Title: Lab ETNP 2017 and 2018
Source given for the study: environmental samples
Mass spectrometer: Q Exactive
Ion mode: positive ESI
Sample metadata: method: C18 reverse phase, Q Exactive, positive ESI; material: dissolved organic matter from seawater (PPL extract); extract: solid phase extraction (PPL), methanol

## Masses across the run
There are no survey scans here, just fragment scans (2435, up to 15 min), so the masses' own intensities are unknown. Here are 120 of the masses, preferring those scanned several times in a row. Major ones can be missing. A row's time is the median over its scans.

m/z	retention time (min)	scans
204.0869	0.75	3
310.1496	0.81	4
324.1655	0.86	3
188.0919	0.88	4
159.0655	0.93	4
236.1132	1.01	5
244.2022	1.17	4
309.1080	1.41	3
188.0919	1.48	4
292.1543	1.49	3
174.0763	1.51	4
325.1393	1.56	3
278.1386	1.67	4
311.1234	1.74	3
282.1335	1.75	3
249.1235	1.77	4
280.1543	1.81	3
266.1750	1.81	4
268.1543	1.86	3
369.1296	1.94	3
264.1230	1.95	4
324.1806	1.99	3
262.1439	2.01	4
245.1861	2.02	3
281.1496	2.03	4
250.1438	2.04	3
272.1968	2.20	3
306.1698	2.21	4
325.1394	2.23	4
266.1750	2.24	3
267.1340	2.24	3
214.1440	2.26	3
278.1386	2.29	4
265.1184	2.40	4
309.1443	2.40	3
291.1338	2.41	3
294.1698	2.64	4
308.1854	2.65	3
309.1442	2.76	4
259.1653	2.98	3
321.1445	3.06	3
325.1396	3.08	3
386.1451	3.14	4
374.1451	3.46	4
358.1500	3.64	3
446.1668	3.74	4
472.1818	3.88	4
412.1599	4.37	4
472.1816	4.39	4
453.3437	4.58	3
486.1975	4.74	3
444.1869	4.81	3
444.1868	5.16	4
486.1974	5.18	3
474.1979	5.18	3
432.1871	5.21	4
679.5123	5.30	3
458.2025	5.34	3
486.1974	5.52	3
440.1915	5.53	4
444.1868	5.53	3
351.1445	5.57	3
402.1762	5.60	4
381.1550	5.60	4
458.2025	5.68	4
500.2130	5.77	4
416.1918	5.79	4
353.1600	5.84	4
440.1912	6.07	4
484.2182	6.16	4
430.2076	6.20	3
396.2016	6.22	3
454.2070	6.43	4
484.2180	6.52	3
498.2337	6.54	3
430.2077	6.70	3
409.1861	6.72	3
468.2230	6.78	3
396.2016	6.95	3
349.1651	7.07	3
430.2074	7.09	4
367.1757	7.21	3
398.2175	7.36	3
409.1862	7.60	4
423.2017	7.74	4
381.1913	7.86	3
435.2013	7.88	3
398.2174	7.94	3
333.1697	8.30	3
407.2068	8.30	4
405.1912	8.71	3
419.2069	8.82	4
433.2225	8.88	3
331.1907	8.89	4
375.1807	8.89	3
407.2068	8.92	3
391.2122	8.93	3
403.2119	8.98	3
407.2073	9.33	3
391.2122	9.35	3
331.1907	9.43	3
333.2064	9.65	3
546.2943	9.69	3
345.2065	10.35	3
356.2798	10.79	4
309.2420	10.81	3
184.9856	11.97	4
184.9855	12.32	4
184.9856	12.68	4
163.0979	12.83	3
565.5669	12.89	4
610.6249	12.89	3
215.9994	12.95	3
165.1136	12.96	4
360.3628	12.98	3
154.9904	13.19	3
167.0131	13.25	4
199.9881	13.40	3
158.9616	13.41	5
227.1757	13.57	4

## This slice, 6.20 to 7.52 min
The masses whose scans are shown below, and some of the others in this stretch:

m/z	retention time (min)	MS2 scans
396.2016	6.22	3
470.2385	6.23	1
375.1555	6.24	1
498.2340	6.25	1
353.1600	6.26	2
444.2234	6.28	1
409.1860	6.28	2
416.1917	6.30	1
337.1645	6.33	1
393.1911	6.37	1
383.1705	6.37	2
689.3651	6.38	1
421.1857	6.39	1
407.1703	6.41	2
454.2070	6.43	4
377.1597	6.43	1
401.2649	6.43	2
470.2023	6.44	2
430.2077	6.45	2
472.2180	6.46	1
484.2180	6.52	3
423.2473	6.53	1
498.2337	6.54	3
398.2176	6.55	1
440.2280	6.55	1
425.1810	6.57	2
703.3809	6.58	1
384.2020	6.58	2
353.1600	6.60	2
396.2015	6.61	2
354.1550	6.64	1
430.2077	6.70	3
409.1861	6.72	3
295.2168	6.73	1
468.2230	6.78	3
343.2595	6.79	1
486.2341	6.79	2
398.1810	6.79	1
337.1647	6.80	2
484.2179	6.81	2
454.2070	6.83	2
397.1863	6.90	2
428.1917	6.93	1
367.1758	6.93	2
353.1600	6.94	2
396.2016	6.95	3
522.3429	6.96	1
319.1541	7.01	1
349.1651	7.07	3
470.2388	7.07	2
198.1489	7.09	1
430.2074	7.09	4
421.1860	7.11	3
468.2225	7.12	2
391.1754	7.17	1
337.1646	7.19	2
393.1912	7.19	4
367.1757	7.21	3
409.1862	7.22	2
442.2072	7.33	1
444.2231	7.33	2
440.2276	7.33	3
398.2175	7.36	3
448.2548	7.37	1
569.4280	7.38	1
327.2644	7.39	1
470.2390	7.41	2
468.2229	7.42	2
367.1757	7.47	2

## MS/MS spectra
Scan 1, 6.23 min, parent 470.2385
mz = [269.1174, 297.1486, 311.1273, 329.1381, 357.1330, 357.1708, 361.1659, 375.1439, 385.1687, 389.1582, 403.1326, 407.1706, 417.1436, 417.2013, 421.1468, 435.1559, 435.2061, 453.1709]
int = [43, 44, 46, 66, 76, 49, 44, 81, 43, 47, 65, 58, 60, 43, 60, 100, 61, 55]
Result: Ion formula C23H36NO9+; adduct and structure open.

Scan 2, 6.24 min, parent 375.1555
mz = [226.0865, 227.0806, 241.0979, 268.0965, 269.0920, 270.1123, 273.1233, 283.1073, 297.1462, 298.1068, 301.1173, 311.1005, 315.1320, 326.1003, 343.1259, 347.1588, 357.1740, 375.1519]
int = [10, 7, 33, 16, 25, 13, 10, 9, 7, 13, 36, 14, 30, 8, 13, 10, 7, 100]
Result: Not annotated.

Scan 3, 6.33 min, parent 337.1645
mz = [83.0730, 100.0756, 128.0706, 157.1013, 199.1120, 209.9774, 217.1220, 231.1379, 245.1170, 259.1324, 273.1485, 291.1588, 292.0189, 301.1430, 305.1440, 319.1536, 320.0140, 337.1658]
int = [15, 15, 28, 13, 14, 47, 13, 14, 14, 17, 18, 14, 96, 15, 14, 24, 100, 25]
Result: C18H25O6+; most likely C18H24O6 as [M+H]+. No structure assigned. Some main peaks are unassigned, so the spectrum may be mixed.

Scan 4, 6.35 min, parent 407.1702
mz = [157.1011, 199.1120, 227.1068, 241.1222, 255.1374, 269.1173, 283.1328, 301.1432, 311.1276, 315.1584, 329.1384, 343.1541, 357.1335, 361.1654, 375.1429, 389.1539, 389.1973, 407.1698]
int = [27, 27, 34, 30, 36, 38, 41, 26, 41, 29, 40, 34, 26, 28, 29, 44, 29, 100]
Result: C21H27O8+; most likely C21H26O8 as [M+H]+. No structure assigned.
Peak formulas, by exact mass: 157.1011 C12H13+ | 199.1120 C14H15O+ | 227.1068 C15H15O2+ | 241.1222 C16H17O2+ | 255.1374 C17H19O2+ | 269.1173 C17H17O3+ | 283.1328 C18H19O3+ | 301.1432 C18H21O4+ | 311.1276 C19H19O4+ | 315.1584 C19H23O4+ (C2H4O4 lost) | 329.1384 C19H21O5+ (C2H6O3 lost) | 343.1541 C20H23O5+ (CH2O2 + H2O lost) | 357.1335 C20H21O6+ | 361.1654 C20H25O6+ (CH2O2 lost) | 375.1429 C20H23O7+ (CH4O lost) | 407.1698 precursor

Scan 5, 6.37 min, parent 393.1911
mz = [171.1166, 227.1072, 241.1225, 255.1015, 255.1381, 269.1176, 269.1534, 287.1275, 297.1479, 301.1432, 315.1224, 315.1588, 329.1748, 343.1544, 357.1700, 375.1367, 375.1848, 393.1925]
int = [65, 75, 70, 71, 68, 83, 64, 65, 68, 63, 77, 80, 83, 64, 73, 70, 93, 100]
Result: C21H29O7+; most likely C21H28O7 as [M+H]+. No structure assigned.
Peak formulas, by exact mass: 171.1166 C13H15+ | 227.1072 C15H15O2+ | 241.1225 C16H17O2+ | 255.1381 C17H19O2+ | 269.1534 C18H21O2+ | 287.1275 C17H19O4+ | 297.1479 C19H21O3+ | 301.1432 C18H21O4+ (C3H8O3 lost) | 315.1224 C18H19O5+ | 315.1588 C19H23O4+ (C2H6O3 lost) | 329.1748 C20H25O4+ (CH2O2 + H2O lost) | 343.1544 C20H23O5+ | 357.1700 C21H25O5+ (2 H2O lost) | 393.1925 precursor

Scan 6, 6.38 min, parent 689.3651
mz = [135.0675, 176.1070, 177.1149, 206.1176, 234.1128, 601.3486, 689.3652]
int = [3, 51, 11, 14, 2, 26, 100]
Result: Formula candidates: C36H53N2O11+ 0.17.

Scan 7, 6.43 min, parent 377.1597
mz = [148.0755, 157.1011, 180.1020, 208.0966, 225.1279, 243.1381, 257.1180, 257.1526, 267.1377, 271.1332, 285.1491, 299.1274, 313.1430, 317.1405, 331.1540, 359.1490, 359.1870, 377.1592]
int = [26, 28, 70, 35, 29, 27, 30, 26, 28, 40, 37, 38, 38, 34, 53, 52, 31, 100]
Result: C20H25O7+; most likely C20H24O7 as [M+H]+. No structure assigned.
Structure candidates for C20H24O7 [M+H]+, most likely first: Shinjudilactone, CC1=CC(=O)C(O)C2(C)C1CC1OC(=O)CC3C(C)C4(O)C(=O)OCC13C42, p=8% | CC1C(=O)OC2CC34C5CC(C(C)(C)C)C36CC(=O)OC6OC4(C(=O)O5)C21, p=3% | other, p=89%
Peak formulas, by exact mass: 157.1011 C12H13+ | 225.1279 C16H17O+ | 243.1381 C16H19O2+ | 257.1180 C16H17O3+ | 257.1526 C17H21O2+ | 267.1377 C18H19O2+ | 271.1332 C17H19O3+ | 285.1491 C18H21O3+ (C2H4O4 lost) | 299.1274 C18H19O4+ (C2H6O3 lost) | 313.1430 C19H21O4+ (CH2O2 + H2O lost) | 331.1540 C19H23O5+ (CH2O2 lost) | 359.1490 C20H23O6+ (H2O lost) | 377.1592 precursor

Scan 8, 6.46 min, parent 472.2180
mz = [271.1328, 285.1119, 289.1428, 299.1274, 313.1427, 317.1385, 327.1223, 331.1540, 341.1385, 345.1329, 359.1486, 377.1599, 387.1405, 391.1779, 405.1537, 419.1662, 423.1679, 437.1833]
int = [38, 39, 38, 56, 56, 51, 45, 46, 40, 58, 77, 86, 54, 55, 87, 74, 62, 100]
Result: C22H34NO10+; most likely C22H30O10 as [M+NH4]+. No structure assigned.
Peak formulas, by exact mass: 289.1428 C17H21O4+ | 313.1427 C19H21O4+ | 327.1223 C19H19O5+ | 331.1540 C19H23O5+ | 341.1385 C20H21O5+ | 345.1329 C19H21O6+ | 359.1486 C20H23O6+ | 377.1599 C20H25O7+ | 405.1537 C21H25O8+

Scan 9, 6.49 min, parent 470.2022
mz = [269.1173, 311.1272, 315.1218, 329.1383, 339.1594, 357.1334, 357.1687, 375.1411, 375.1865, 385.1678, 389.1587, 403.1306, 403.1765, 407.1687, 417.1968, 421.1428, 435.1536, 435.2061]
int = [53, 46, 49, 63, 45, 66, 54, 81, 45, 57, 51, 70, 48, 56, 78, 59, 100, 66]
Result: C22H32NO10+; most likely C22H28O10 as [M+NH4]+. No structure assigned.
Peak formulas, by exact mass: 311.1272 C19H19O4+ | 329.1383 C19H21O5+ | 339.1594 C21H23O4+ | 357.1334 C20H21O6+ | 357.1687 C21H25O5+ | 389.1587 C21H25O7+ | 407.1687 C21H27O8+ (CH5NO2 lost)

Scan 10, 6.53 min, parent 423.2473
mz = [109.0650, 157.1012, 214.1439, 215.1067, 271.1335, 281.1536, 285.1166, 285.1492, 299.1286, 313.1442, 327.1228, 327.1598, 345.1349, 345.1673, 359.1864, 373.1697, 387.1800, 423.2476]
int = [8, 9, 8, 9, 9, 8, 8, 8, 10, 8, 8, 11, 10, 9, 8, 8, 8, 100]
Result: C20H36N2NaO6+; most likely C20H36N2O6 as [M+Na]+. No structure assigned. Likely class: Fatty Acyls. This ion alone may not settle the call.
Peak formulas, by exact mass: 109.0650 C7H9O+ | 157.1012 C12H13+ | 214.1439 C11H20NO3+ | 215.1067 C14H15O2+ | 271.1335 C17H19O3+ | 281.1536 C19H21O2+ | 285.1492 C18H21O3+ | 423.2476 precursor

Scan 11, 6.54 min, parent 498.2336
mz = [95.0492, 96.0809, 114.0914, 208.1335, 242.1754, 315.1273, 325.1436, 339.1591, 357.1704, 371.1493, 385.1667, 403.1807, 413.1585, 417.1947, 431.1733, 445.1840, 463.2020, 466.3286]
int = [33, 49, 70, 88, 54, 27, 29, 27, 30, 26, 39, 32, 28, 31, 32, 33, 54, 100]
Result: Ion formula C24H36NO10+; adduct and structure open.
Peak formulas, by exact mass: 95.0492 C6H7O+ | 208.1335 C12H18NO2+ | 242.1754 C13H24NO3+ | 315.1273 C11H23O10+ | 339.1591 C21H23O4+ | 357.1704 C21H25O5+ | 371.1493 C21H23O6+ | 413.1585 C23H25O7+ | 445.1840 C24H29O8+ (2 H2O + NH3 lost)

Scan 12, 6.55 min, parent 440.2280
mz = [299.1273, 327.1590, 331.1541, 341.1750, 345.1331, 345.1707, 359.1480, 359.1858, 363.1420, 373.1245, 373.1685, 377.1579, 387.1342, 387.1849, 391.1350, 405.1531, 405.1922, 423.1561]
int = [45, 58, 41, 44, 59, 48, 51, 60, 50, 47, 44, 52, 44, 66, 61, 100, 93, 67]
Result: Ion formula C22H34NO8+; adduct and structure open.
Peak formulas, by exact mass: 327.1590 C20H23O4+ | 331.1541 C19H23O5+ | 341.1750 C21H25O4+ | 345.1331 C19H21O6+ | 345.1707 C20H25O5+ | 359.1480 C20H23O6+ | 359.1858 C21H27O5+ | 377.1579 C20H25O7+ | 405.1922 C22H29O7+ (H2O + NH3 lost)

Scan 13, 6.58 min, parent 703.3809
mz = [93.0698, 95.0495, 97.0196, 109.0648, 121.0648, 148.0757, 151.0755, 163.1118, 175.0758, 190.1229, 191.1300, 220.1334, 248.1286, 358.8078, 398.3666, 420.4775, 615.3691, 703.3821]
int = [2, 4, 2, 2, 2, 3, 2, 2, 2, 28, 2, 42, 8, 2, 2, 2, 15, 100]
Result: Fragments with one fitting formula: 121.0648 C8H9O+, 109.0648 C7H9O+, 95.0495 C6H7O+.

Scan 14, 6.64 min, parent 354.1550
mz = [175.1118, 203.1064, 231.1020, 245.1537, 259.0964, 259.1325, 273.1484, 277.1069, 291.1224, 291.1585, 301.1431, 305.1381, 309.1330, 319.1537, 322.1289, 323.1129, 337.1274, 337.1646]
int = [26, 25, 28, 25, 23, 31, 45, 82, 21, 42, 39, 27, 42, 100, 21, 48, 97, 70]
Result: Ion formula C17H24NO7+; adduct and structure open.
Peak formulas, by exact mass: 175.1118 C12H15O+ | 203.1064 C13H15O2+ | 231.1020 C14H15O3+ | 245.1537 C16H21O2+ | 259.0964 C15H15O4+ | 259.1325 C16H19O3+ (CH5NO4 lost) | 277.1069 C15H17O5+ (C2H7NO2 lost) | 291.1224 C16H19O5+ (CH5NO2 lost) | 309.1330 C16H21O6+ (CH3NO lost) | 322.1289 C16H20NO6+ (CH4O lost) | 323.1129 C16H19O7+ (CH5N lost) | 337.1274 C17H21O7+ (NH3 lost)

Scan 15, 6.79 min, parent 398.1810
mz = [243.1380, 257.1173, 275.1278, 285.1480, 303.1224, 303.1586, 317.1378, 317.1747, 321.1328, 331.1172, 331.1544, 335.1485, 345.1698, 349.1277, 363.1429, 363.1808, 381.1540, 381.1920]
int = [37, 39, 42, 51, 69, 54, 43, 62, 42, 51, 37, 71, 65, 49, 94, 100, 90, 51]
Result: C19H28NO8+; most likely C19H24O8 as [M+NH4]+. No structure assigned.
Peak formulas, by exact mass: 243.1380 C16H19O2+ | 257.1173 C16H17O3+ | 275.1278 C16H19O4+ | 285.1480 C18H21O3+ | 303.1224 C17H19O5+ | 303.1586 C18H23O4+ (CH5NO4 lost) | 317.1378 C18H21O5+ | 321.1328 C17H21O6+ (C2H7NO2 lost) | 331.1172 C18H19O6+ | 335.1485 C18H23O6+ (CH5NO2 lost) | 349.1277 C18H21O7+ | 363.1429 C19H23O7+ (H2O + NH3 lost) | 381.1540 C19H25O8+ (NH3 lost)

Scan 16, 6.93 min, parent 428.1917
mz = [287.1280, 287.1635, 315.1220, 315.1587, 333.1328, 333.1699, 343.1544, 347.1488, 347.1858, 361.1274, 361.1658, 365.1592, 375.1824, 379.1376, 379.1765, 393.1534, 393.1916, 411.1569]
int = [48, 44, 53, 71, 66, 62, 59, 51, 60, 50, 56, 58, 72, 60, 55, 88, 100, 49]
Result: C20H30NO9+; most likely C20H26O9 as [M+NH4]+. No structure assigned.
Peak formulas, by exact mass: 287.1280 C17H19O4+ | 287.1635 C18H23O3+ | 315.1220 C18H19O5+ | 315.1587 C19H23O4+ | 333.1328 C18H21O6+ | 333.1699 C19H25O5+ (CH5NO4 lost) | 347.1488 C19H23O6+ | 361.1274 C19H21O7+ | 365.1592 C19H25O7+ (CH5NO2 lost) | 379.1376 C19H23O8+ | 393.1534 C20H25O8+ (H2O + NH3 lost)

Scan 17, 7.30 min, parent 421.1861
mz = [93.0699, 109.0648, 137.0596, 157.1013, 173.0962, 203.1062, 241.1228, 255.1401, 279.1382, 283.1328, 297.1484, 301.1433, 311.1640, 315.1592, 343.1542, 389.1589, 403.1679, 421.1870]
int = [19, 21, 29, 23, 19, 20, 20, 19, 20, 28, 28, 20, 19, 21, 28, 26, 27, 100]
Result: C22H29O8+; most likely C22H28O8 as [M+H]+. No structure assigned.
Peak formulas, by exact mass: 93.0699 C7H9+ | 109.0648 C7H9O+ | 137.0596 C8H9O2+ | 157.1013 C12H13+ | 173.0962 C12H13O+ | 203.1062 C13H15O2+ | 241.1228 C16H17O2+ | 279.1382 C19H19O2+ | 283.1328 C18H19O3+ | 297.1484 C19H21O3+ | 301.1433 C18H21O4+ | 311.1640 C20H23O3+ | 315.1592 C19H23O4+ | 343.1542 C20H23O5+ (C2H6O3 lost) | 389.1589 C21H25O7+ (CH4O lost) | 421.1870 precursor

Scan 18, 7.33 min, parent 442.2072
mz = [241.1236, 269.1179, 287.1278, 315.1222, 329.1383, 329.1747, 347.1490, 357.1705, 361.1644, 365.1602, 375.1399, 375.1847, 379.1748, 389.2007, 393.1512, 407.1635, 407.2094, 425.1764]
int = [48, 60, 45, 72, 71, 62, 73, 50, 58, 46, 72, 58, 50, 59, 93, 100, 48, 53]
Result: C21H32NO9+; most likely C21H28O9 as [M+NH4]+. No structure assigned. A better scan would help confirm this.
Peak formulas, by exact mass: 315.1222 C18H19O5+ | 329.1383 C19H21O5+ | 329.1747 C20H25O4+ | 347.1490 C19H23O6+ | 361.1644 C20H25O6+ | 365.1602 C19H25O7+ (C2H7NO2 lost) | 379.1748 C20H27O7+ (CH5NO2 lost)

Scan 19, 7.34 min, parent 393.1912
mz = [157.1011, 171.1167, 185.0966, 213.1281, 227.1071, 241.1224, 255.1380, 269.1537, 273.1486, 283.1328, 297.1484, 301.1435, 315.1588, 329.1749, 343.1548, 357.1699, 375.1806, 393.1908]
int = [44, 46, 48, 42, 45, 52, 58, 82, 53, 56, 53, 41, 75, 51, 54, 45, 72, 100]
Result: C21H29O7+; most likely C21H28O7 as [M+H]+. No structure assigned.
Peak formulas, by exact mass: 157.1011 C12H13+ | 171.1167 C13H15+ | 185.0966 C13H13O+ | 213.1281 C15H17O+ | 227.1071 C15H15O2+ | 241.1224 C16H17O2+ | 255.1380 C17H19O2+ | 269.1537 C18H21O2+ | 273.1486 C17H21O3+ | 283.1328 C18H19O3+ | 297.1484 C19H21O3+ | 301.1435 C18H21O4+ (C3H8O3 lost) | 315.1588 C19H23O4+ (C2H6O3 lost) | 329.1749 C20H25O4+ (CH2O2 + H2O lost) | 343.1548 C20H23O5+ | 357.1699 C21H25O5+ (2 H2O lost) | 375.1806 C21H27O6+ (H2O lost) | 393.1908 precursor

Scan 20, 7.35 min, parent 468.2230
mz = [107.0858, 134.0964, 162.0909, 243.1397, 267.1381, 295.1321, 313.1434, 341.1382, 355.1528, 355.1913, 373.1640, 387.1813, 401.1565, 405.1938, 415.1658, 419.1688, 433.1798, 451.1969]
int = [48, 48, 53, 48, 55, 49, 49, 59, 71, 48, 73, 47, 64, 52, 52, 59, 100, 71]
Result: Ion formula C23H34NO9+; adduct and structure open.
Peak formulas, by exact mass: 107.0858 C8H11+ | 162.0909 C10H12NO+ | 341.1382 C20H21O5+ | 355.1528 C21H23O5+ | 355.1913 C22H27O4+ | 373.1640 C21H25O6+ | 387.1813 C22H27O6+ | 419.1688 C22H27O8+ | 451.1969 C23H31O9+ (NH3 lost)

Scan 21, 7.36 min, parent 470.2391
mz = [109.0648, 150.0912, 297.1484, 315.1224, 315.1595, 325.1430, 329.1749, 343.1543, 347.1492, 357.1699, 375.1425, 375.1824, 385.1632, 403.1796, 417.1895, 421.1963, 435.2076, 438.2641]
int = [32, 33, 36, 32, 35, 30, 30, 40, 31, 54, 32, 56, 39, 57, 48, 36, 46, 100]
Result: Ion formula C23H36NO9+; adduct and structure open.
Peak formulas, by exact mass: 109.0648 C7H9O+ | 150.0912 C9H12NO+ | 325.1430 C20H21O4+ | 329.1749 C20H25O4+ | 343.1543 C20H23O5+ | 357.1699 C21H25O5+ | 375.1425 C20H23O7+ | 385.1632 C22H25O6+ | 417.1895 C23H29O7+ (2 H2O + NH3 lost)

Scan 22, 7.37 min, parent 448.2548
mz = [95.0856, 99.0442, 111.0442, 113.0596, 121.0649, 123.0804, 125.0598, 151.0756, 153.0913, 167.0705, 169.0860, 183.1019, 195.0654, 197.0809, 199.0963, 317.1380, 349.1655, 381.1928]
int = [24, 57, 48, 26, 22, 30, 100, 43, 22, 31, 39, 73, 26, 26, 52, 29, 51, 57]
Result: C21H38NO9+; most likely C21H34O9 as [M+NH4]+. No structure assigned.
Peak formulas, by exact mass: 95.0856 C7H11+ | 99.0442 C5H7O2+ | 111.0442 C6H7O2+ | 113.0596 C6H9O2+ | 121.0649 C8H9O+ | 123.0804 C8H11O+ | 125.0598 C7H9O2+ | 151.0756 C9H11O2+ | 153.0913 C9H13O2+ | 167.0705 C9H11O3+ | 169.0860 C9H13O3+ | 183.1019 C10H15O3+ | 195.0654 C10H11O4+ | 197.0809 C10H13O4+ | 199.0963 C10H15O4+ | 317.1380 C18H21O5+ | 349.1655 C19H25O6+

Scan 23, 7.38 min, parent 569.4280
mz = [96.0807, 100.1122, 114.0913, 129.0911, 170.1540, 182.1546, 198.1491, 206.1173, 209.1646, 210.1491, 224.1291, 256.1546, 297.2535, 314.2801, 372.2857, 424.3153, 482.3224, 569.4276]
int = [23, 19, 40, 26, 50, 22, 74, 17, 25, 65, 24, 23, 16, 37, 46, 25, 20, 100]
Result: C30H57N4O6+; most likely C30H56N4O6 as [M+H]+. No structure assigned. Likely class: Fatty Acyls.
Peak formulas, by exact mass: 96.0807 C6H10N+ | 100.1122 C6H14N+ | 114.0913 C6H12NO+ | 129.0911 C7H13O2+ | 170.1540 C10H20NO+ | 182.1546 C11H20NO+ | 198.1491 C11H20NO2+ | 206.1173 C12H16NO2+ | 209.1646 C12H21N2O+ | 210.1491 C12H20NO2+ | 224.1291 C12H18NO3+ | 256.1546 C13H22NO4+ | 297.2535 C17H33N2O2+ | 314.2801 C17H36N3O2+ | 372.2857 C19H38N3O4+ | 424.3153 C23H42N3O4+ | 482.3224 C25H44N3O6+ (C5H13N lost) | 569.4276 precursor

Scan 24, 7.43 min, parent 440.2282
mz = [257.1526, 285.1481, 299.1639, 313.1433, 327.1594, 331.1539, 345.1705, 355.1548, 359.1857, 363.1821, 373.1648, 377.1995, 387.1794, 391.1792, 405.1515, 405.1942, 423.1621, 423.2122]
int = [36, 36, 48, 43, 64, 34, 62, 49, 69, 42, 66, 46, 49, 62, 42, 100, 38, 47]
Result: C22H34NO8+; most likely C22H30O8 as [M+NH4]+. No structure assigned.
Peak formulas, by exact mass: 257.1526 C17H21O2+ | 299.1639 C19H23O3+ | 313.1433 C19H21O4+ | 327.1594 C20H23O4+ | 331.1539 C19H23O5+ | 345.1705 C20H25O5+ | 355.1548 C21H23O5+ | 359.1857 C21H27O5+ | 363.1821 C20H27O6+ (C2H7NO2 lost) | 373.1648 C21H25O6+ | 387.1794 C22H27O6+ (2 H2O + NH3 lost)

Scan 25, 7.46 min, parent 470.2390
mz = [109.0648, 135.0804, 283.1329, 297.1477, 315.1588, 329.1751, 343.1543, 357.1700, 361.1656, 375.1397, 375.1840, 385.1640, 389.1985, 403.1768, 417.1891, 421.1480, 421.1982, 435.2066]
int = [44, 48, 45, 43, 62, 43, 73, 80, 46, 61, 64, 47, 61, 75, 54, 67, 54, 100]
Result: C23H36NO9+; most likely C23H32O9 as [M+NH4]+. No structure assigned.
Peak formulas, by exact mass: 109.0648 C7H9O+ | 135.0804 C9H11O+ | 329.1751 C20H25O4+ | 343.1543 C20H23O5+ | 357.1700 C21H25O5+ | 361.1656 C20H25O6+ | 385.1640 C22H25O6+ | 403.1768 C22H27O7+ | 417.1891 C23H29O7+ (2 H2O + NH3 lost)

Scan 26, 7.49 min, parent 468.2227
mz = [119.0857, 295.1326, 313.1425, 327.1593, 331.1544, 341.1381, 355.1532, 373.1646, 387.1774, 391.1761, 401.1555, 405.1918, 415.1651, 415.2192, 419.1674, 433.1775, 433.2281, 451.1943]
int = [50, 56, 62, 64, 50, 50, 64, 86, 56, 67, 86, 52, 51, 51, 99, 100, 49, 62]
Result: Ion formula C23H34NO9+; adduct and structure open.
Peak formulas, by exact mass: 119.0857 C9H11+ | 327.1593 C20H23O4+ | 331.1544 C19H23O5+ | 341.1381 C20H21O5+ | 355.1532 C21H23O5+ | 373.1646 C21H25O6+ | 391.1761 C21H27O7+ (C2H7NO2 lost) | 405.1918 C22H29O7+ (CH5NO2 lost) | 415.2192 C20H33NO8+• | 451.1943 C23H31O9+ (NH3 lost)

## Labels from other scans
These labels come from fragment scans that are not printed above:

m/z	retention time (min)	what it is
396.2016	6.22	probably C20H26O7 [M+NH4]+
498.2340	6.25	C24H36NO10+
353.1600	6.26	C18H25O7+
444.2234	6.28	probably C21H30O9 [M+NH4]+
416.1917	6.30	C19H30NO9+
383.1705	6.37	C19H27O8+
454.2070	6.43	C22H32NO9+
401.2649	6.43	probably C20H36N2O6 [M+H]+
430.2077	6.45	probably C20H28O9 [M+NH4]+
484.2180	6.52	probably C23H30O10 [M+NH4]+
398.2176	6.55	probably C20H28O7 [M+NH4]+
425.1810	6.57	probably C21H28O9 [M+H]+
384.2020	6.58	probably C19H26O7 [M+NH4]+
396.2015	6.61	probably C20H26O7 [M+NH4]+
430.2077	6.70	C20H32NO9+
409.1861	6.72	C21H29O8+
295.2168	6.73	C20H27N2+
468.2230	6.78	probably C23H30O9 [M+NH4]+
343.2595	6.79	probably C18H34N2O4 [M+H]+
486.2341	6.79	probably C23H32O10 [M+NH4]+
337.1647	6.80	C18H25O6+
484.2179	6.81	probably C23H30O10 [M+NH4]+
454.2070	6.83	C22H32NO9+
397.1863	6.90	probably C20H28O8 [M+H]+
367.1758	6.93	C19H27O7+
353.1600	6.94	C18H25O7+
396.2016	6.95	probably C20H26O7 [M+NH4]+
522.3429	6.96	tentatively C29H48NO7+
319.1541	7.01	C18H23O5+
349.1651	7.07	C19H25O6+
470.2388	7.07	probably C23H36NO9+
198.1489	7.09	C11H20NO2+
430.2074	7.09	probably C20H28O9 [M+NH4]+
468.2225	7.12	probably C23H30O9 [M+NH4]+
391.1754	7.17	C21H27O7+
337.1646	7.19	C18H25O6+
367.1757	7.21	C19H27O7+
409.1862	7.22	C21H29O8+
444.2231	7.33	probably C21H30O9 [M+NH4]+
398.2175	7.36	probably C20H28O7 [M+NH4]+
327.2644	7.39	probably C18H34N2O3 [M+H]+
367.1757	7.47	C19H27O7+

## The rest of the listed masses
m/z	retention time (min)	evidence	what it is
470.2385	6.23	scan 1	probably C23H36NO9+
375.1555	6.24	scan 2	unknown
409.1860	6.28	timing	probably [M+H-H2O]+ of the molecule that gives 444.2234 (C21H30O9)
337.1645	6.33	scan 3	probably C18H24O6 [M+H]+ (the spectrum may be mixed)
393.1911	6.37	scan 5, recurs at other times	probably C21H28O7 [M+H]+ (perhaps background, or a peak's tail)
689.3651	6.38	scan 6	unknown
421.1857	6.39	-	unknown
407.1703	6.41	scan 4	probably C21H26O8 [M+H]+
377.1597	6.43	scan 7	probably C20H24O7 [M+H]+
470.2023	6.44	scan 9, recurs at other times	probably C22H28O10 [M+NH4]+ (perhaps background, or a peak's tail)
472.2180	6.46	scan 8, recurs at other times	probably C22H30O10 [M+NH4]+ (perhaps background, or a peak's tail)
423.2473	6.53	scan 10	probably C20H36N2O6 [M+Na]+
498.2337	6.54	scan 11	C24H36NO10+
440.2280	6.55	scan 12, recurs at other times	C22H34NO8+ (perhaps background, or a peak's tail)
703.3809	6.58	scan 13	unknown
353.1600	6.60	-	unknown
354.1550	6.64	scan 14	C17H24NO7+
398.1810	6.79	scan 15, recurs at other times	probably C19H24O8 [M+NH4]+ (perhaps background, or a peak's tail)
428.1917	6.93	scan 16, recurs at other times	probably C20H26O9 [M+NH4]+ (perhaps background, or a peak's tail)
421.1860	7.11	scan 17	probably C22H28O8 [M+H]+
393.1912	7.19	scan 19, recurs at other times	probably C21H28O7 [M+H]+ (perhaps background, or a peak's tail)
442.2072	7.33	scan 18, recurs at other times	probably C21H28O9 [M+NH4]+ (perhaps background, or a peak's tail)
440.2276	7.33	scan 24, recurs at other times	probably C22H30O8 [M+NH4]+ (perhaps background, or a peak's tail)
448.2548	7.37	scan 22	probably C21H34O9 [M+NH4]+
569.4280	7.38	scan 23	probably C30H56N4O6 [M+H]+
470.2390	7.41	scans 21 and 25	probably C23H32O9 [M+NH4]+
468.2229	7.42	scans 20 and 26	C23H34NO9+

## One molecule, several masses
- At 6.28 min, 2 masses probably come from one molecule, C21H30O9: 444.2234 [M+NH4]+ and 409.1860 [M+H-H2O]+.